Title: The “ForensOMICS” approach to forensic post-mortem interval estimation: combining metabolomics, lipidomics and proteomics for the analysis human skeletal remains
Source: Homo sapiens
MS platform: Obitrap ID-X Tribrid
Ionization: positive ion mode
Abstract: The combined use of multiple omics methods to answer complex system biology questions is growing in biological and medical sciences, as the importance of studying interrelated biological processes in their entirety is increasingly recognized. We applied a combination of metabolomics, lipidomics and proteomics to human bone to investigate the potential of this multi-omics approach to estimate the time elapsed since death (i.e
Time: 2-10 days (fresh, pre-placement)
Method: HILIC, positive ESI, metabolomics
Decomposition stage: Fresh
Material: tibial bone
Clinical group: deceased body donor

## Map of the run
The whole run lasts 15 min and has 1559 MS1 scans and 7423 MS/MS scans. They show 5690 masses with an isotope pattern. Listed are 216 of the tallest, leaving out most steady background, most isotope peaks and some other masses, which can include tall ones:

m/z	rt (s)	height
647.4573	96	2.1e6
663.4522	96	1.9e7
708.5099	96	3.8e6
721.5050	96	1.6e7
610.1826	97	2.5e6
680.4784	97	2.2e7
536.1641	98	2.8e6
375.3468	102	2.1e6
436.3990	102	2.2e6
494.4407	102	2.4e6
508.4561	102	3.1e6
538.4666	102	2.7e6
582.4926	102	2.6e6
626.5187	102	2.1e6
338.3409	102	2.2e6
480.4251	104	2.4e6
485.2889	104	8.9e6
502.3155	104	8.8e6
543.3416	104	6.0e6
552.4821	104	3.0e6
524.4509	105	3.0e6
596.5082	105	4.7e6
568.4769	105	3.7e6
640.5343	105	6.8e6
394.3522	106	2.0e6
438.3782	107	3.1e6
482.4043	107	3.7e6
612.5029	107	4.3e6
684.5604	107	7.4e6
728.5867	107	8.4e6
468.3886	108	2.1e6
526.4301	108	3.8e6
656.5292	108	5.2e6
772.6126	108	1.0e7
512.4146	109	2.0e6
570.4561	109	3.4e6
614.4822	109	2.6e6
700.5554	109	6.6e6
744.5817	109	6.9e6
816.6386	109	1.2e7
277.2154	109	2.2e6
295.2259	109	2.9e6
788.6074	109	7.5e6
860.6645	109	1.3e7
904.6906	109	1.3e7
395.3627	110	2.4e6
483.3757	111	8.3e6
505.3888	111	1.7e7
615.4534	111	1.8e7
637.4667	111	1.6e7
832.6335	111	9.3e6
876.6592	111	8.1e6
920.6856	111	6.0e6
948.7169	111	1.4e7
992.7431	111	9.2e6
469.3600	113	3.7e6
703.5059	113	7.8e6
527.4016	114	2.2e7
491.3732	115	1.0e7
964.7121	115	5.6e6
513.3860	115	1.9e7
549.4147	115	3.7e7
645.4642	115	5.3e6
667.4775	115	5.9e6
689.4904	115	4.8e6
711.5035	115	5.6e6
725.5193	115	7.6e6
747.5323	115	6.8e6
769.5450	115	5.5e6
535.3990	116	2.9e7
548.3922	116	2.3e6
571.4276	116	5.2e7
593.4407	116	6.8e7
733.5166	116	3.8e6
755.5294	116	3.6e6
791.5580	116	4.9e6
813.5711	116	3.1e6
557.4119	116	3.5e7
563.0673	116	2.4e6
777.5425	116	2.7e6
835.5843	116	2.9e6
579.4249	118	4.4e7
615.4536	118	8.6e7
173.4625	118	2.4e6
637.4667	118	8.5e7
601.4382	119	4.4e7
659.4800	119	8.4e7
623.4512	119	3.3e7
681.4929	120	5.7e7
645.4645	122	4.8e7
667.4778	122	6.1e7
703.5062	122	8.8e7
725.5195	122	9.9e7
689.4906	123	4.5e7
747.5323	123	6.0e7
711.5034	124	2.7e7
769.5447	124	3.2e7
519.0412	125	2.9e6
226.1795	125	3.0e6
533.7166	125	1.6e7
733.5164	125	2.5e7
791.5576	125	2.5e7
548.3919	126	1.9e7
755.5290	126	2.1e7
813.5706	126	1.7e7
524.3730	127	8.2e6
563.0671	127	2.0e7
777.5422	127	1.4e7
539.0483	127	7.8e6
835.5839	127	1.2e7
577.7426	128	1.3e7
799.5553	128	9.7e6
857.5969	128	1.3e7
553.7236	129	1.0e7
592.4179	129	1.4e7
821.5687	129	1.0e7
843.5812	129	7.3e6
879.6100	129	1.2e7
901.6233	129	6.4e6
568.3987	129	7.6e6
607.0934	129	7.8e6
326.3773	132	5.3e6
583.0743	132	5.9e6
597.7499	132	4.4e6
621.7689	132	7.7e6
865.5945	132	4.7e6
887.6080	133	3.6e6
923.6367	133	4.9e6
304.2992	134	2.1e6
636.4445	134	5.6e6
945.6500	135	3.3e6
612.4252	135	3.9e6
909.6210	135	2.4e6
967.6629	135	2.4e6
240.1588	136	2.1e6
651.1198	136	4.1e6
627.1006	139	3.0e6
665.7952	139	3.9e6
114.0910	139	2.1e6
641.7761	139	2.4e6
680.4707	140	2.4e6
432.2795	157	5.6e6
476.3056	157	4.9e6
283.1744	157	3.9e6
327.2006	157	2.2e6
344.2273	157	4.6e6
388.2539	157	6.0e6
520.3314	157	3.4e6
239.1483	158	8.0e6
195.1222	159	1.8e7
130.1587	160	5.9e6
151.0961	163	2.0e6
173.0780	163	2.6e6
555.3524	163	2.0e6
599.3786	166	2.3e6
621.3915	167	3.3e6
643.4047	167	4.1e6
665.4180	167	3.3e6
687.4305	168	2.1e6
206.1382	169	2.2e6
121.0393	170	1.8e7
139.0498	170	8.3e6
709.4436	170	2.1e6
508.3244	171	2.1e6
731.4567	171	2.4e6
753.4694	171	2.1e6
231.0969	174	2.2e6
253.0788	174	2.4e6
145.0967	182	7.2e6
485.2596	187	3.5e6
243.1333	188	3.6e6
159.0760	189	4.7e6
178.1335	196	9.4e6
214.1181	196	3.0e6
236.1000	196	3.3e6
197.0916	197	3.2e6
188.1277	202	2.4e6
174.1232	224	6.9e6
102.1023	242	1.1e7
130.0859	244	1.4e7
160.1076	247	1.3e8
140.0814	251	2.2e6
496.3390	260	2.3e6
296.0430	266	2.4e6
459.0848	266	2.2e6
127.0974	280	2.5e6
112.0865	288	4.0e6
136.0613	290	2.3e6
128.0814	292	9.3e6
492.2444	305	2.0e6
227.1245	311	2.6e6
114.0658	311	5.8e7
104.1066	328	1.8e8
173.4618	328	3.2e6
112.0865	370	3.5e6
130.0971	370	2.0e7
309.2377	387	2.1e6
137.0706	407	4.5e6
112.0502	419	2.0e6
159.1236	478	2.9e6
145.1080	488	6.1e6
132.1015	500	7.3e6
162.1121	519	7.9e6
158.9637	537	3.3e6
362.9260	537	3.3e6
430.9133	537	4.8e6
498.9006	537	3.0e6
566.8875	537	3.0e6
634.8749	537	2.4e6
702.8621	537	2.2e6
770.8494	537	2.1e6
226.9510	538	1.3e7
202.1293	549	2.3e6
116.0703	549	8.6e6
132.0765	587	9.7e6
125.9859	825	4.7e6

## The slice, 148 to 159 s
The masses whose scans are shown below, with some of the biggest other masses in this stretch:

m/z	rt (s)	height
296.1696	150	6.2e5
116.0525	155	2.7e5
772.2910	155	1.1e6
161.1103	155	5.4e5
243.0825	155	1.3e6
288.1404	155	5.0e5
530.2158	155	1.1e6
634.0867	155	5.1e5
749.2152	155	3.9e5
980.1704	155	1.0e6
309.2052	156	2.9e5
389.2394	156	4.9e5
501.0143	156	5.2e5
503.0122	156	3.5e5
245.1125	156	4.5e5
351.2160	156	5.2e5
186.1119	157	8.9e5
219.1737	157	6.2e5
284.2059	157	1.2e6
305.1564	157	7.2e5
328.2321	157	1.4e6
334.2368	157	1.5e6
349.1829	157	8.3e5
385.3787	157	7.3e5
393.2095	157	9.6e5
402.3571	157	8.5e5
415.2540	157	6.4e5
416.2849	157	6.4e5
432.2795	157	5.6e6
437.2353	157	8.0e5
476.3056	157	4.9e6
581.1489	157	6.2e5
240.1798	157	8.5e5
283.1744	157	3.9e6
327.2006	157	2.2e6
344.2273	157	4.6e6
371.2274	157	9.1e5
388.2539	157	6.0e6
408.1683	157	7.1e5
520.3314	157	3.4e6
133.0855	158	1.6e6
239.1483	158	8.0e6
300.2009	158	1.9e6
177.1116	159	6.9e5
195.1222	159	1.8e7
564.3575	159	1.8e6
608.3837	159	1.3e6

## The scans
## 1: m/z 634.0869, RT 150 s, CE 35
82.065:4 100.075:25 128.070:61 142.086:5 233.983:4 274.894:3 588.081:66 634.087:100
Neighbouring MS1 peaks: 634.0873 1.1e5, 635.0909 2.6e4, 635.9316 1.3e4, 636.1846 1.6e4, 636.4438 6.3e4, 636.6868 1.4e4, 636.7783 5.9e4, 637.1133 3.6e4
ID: Neutral losses: CH2O2 to 588.081.

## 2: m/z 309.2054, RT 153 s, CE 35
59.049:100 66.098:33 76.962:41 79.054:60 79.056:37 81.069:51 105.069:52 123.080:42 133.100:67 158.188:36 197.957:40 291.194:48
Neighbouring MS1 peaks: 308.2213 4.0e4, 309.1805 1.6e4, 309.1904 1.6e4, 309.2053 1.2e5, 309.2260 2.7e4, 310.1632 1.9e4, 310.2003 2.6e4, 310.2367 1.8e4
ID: Ion formula C18H29O4+; adduct and structure open.
Peak assignments:
291.194 C18H27O3+ (H2O lost)
133.100 C10H13+
123.080 C8H11O+
105.069 C8H9+
81.069 C6H9+
79.054 C6H7+
59.049 C3H7O+

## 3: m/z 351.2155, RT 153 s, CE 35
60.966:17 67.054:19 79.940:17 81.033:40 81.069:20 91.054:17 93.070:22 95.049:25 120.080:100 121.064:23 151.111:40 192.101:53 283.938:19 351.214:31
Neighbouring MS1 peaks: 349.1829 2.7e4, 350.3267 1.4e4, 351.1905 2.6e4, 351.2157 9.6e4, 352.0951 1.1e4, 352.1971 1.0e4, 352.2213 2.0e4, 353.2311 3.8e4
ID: Unassigned.

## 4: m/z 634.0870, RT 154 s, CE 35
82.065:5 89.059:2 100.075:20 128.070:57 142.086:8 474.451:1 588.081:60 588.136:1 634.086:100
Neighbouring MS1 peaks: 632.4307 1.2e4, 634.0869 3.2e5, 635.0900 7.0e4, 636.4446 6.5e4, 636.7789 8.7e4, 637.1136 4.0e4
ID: Formula only (level 4): ion C23H24NO20+; adduct uncertain.
Peak assignments:
634.086 C23H24NO20+ (precursor)
588.081 C22H22NO18+ (CH2O2 lost)
142.086 C7H12NO2+
128.070 C6H10NO2+
100.075 C5H10NO+
82.065 C5H8N+

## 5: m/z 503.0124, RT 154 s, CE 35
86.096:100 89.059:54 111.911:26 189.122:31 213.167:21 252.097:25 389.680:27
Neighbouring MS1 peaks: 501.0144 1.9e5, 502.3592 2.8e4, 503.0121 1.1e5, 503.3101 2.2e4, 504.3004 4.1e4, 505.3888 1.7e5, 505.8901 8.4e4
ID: Unknown.

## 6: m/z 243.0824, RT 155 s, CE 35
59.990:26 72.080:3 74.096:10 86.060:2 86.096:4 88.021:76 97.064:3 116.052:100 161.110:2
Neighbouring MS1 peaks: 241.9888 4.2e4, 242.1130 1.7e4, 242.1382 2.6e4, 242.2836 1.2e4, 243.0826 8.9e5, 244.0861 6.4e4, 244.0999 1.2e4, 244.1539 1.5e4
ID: Formula candidates: C7H19N2O3S2+, score 0.32.

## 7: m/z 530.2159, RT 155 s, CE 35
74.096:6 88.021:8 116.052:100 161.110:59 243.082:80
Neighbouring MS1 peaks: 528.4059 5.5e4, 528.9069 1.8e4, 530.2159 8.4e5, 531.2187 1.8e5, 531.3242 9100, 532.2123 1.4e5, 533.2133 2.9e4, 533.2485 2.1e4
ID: Formula candidates: C23H36N3O9S+, score 0.65. Top candidate: [M+H]+ of C23H35N3O9S. Under C23H36N3O9S+: fragments: 243.082 C15H15OS+, 161.110 C7H17N2S+, 116.052 C5H10NS+, 88.021 C3H6NS+, 74.096 C4H12N+.

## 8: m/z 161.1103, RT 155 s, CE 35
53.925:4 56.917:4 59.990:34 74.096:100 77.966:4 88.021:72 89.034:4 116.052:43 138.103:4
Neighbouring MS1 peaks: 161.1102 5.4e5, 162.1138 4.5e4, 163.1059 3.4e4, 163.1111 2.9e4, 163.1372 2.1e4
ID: Ion formula C7H17N2S+; adduct and structure open. Likely class: Thioureas.
Peak assignments:
116.052 C5H10NS+ (C2H7N lost)
88.021 C3H6NS+ (C4H11N lost)
74.096 C4H12N+ (C3H5NS lost)
59.990 CH2NS+

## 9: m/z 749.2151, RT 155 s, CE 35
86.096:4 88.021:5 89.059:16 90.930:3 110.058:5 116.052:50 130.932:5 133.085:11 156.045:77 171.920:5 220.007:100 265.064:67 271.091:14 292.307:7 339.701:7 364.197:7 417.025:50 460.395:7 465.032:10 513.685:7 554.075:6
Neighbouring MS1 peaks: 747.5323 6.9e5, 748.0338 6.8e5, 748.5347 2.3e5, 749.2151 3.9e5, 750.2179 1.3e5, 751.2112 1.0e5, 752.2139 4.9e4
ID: Unassigned.

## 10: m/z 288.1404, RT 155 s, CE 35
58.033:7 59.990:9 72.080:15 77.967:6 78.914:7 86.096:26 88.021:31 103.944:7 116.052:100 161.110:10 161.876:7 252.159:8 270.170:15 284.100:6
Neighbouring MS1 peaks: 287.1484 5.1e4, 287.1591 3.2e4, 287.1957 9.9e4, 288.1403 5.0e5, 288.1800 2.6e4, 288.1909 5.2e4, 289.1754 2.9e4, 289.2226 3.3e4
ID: Formula candidates: C17H22NOS+, score 0.11.

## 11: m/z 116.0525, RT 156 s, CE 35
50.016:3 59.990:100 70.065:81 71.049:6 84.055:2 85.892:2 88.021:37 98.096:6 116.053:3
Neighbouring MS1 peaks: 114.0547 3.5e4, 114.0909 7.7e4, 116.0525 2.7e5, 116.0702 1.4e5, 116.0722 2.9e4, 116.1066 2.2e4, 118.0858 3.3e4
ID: Appears at about the same time as scan 8, whose fragments include this mass, so it may be a piece formed before the scan. Going by this scan only: Ion formula C5H10NS+; adduct and structure open. Possibly formed in the source.
Peak assignments:
116.053 C5H10NS+ (precursor)
88.021 C3H6NS+ (C2H4 lost)
70.065 C4H8N+ (CH2S lost)
59.990 CH2NS+ (C4H8 lost)

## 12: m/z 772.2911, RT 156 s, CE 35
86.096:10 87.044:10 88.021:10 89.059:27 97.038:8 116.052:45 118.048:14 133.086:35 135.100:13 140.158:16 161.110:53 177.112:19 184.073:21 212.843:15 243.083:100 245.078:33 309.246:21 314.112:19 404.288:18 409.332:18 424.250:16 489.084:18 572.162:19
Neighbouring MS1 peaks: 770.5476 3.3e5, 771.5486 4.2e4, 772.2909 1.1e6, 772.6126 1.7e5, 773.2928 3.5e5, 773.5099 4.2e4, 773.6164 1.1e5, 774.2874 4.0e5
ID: Not annotated.

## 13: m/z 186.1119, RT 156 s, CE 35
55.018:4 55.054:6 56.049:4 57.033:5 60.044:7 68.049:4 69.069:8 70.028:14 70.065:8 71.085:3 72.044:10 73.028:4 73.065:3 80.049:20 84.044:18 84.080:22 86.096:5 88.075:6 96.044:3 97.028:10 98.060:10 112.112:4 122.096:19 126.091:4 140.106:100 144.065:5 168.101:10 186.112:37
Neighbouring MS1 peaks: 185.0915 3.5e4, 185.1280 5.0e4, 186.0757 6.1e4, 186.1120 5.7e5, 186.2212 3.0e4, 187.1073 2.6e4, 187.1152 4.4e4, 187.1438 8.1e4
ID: Ion formula C9H16NO3+; adduct and structure open. Likely class: Carboxylic acids and derivatives.
Peak assignments:
186.112 C9H16NO3+ (precursor)
168.101 C9H14NO2+ (H2O lost)
144.065 C6H10NO3+ (C3H6 lost)
140.106 C8H14NO+ (CH2O2 lost)
122.096 C8H12N+ (CH2O2 + H2O lost)
112.112 C7H14N+ (C2H2O3 lost)
98.060 C5H8NO+ (C4H8O2 lost)
97.028 C5H5O2+ (C4H11NO lost)
88.075 C4H10NO+ (C5H6O2 lost)
86.096 C5H12N+
84.080 C5H10N+
84.044 C4H6NO+
80.049 C5H6N+
72.044 C3H6NO+
70.065 C4H8N+
70.028 C3H4NO+
69.069 C5H9+
68.049 C4H6N+
60.044 C2H6NO+
57.033 C3H5O+
55.054 C4H7+

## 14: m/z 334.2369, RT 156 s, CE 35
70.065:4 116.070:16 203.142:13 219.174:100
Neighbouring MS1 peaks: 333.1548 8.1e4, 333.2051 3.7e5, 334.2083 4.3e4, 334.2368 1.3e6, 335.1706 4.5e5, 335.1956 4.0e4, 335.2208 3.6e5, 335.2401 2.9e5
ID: Ion C20H32NO3+, likely [M+H]+ of C20H31NO3; structure open. Likely class: Carboxylic acids and derivatives.
Possible structures for C20H31NO3 [M+H]+ (probability):
CC(C)(C)c1cc(CN2CCCC2C(=O)O)cc(C(C)(C)C)c1O (in silico) 0.22
other 0.78
Peak assignments:
219.174 C15H23O+
203.142 C14H19O+
116.070 C5H10NO2+
70.065 C4H8N+

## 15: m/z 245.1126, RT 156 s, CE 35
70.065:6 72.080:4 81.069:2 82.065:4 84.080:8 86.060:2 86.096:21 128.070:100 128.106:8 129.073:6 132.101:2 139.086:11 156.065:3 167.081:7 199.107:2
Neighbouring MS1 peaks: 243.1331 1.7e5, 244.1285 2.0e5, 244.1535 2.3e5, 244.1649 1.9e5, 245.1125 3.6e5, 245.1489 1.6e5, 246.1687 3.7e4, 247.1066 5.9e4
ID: Ion C10H17N2O5+, likely [M+H]+ of C10H16N2O5; structure open.
Peak assignments:
167.081 C8H11N2O2+ (C2H6O3 lost)
139.086 C7H11N2O+
128.106 C7H14NO+
128.070 C6H10NO2+
86.096 C5H12N+
84.080 C5H10N+
82.065 C5H8N+
70.065 C4H8N+

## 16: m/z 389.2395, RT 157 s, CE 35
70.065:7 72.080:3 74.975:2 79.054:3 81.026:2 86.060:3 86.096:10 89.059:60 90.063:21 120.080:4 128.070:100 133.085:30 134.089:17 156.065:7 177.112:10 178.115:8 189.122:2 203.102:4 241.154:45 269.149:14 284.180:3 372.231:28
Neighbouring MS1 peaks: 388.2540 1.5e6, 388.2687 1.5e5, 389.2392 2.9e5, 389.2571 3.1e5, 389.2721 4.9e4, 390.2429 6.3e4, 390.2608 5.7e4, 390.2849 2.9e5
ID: Best ion formula, uncertain: C20H34N2NaO4+. Another ion of the same compound would help confirm this. The spectrum may be mixed.
Peak assignments:
269.149 C13H21N2O4+
241.154 C12H21N2O3+
156.065 C7H10NO3+
128.070 C6H10NO2+
86.096 C5H12N+
70.065 C4H8N+

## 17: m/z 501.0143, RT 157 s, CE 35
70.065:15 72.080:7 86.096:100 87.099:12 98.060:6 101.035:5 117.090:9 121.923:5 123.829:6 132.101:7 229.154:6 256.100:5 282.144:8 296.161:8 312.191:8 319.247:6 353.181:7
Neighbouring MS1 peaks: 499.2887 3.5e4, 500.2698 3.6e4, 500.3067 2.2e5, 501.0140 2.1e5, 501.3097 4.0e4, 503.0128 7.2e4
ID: Unknown.

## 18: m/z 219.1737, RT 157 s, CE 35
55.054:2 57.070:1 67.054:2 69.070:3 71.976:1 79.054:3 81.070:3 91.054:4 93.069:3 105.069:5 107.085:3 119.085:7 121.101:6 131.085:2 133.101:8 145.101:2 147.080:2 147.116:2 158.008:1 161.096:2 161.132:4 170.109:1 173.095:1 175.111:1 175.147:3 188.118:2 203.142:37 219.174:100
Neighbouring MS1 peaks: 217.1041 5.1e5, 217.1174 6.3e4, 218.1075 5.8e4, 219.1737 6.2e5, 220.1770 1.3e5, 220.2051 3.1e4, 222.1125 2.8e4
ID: Elutes with scan 14, whose fragments include this mass, so it may be a piece broken off in the ion source. Going by this scan only: Ion formula C15H23O+; adduct and structure open. Likely class: Benzene and substituted derivatives.
Peak assignments:
219.174 C15H23O+ (precursor)
203.142 C14H19O+ (CH4 lost)
175.147 C13H19+ (C2H4O lost)
161.132 C12H17+ (C3H6O lost)
161.096 C11H13O+ (C4H10 lost)
147.116 C11H15+ (C4H8O lost)
147.080 C10H11O+ (C5H12 lost)
145.101 C11H13+ (C4H10O lost)
133.101 C10H13+ (C5H10O lost)
131.085 C10H11+ (C5H12O lost)
121.101 C9H13+ (C6H10O lost)
119.085 C9H11+
107.085 C8H11+
105.069 C8H9+
93.069 C7H9+
91.054 C7H7+
81.070 C6H9+
79.054 C6H7+
69.070 C5H9+
67.054 C5H7+
55.054 C4H7+

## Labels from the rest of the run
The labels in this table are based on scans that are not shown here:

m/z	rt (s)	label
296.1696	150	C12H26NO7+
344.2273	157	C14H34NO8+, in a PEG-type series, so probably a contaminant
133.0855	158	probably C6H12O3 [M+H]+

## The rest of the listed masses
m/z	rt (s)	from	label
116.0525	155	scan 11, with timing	C5H10NS+, probably an in-source fragment of the molecule that gives 161.1103 (C7H17N2S+)
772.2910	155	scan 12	unassigned
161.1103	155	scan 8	C7H17N2S+
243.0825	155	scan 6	unassigned
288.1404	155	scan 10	unassigned
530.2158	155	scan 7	unassigned
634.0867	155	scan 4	C23H24NO20+
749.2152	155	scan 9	unassigned
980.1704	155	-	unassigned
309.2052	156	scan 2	C18H29O4+
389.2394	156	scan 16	tentatively C20H34N2NaO4+ (the spectrum may be mixed)
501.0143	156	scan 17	unassigned
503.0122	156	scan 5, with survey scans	probably an isotope peak of 501.0143
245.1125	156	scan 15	probably C10H16N2O5 [M+H]+
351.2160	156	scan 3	unassigned
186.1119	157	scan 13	C9H16NO3+
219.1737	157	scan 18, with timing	C15H23O+, probably an in-source fragment of the molecule that gives 334.2368 (C20H31NO3)
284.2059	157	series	likely a PEG-type polymer or detergent, in a series with steps of C2H4O
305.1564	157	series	likely a PEG-type polymer or detergent, in a series with steps of C2H4O
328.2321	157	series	likely a PEG-type polymer or detergent, in a series with steps of C2H4O
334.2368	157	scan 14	probably C20H31NO3 [M+H]+
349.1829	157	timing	probably [M+Na]+ of the molecule that gives 344.2273 (C14H30O8), in a PEG-type series, so probably a contaminant
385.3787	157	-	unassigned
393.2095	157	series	likely a PEG-type polymer or detergent, in a series with steps of C2H4O
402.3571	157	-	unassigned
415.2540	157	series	likely a PEG-type polymer or detergent, in a series with steps of C2H4O
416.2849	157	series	likely a PEG-type polymer or detergent, in a series with steps of C2H4O
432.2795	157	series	likely a PEG-type polymer or detergent, in a series with steps of C2H4O
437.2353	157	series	likely a PEG-type polymer or detergent, in a series with steps of C2H4O
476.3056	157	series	likely a PEG-type polymer or detergent, in a series with steps of C2H4O
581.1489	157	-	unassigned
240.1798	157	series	likely a PEG-type polymer or detergent, in a series with steps of C2H4O
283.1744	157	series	likely a PEG-type polymer or detergent, in a series with steps of C2H4O
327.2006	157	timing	probably [M+H]+ of the molecule that gives 344.2273 (C14H30O8), in a PEG-type series, so probably a contaminant
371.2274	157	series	likely a PEG-type polymer or detergent, in a series with steps of C2H4O
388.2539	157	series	likely a PEG-type polymer or detergent, in a series with steps of C2H4O
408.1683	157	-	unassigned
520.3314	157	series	likely a PEG-type polymer or detergent, in a series with steps of C2H4O
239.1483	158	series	likely a PEG-type polymer or detergent, in a series with steps of C2H4O
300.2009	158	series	likely a PEG-type polymer or detergent, in a series with steps of C2H4O
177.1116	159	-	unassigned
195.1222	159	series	likely a PEG-type polymer or detergent, in a series with steps of C2H4O
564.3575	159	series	likely a PEG-type polymer or detergent, in a series with steps of C2H4O
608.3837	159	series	likely a PEG-type polymer or detergent, in a series with steps of C2H4O

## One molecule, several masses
- At 157 s, 2 masses probably come from one molecule, C20H31NO3: 334.2368 [M+H]+ and 219.1737 fragment.
- At 157 s, 3 masses probably come from one molecule, C14H30O8, in a PEG-type series, so probably a contaminant: 344.2273 [M+NH4]+, 327.2006 [M+H]+ and 349.1829 [M+Na]+.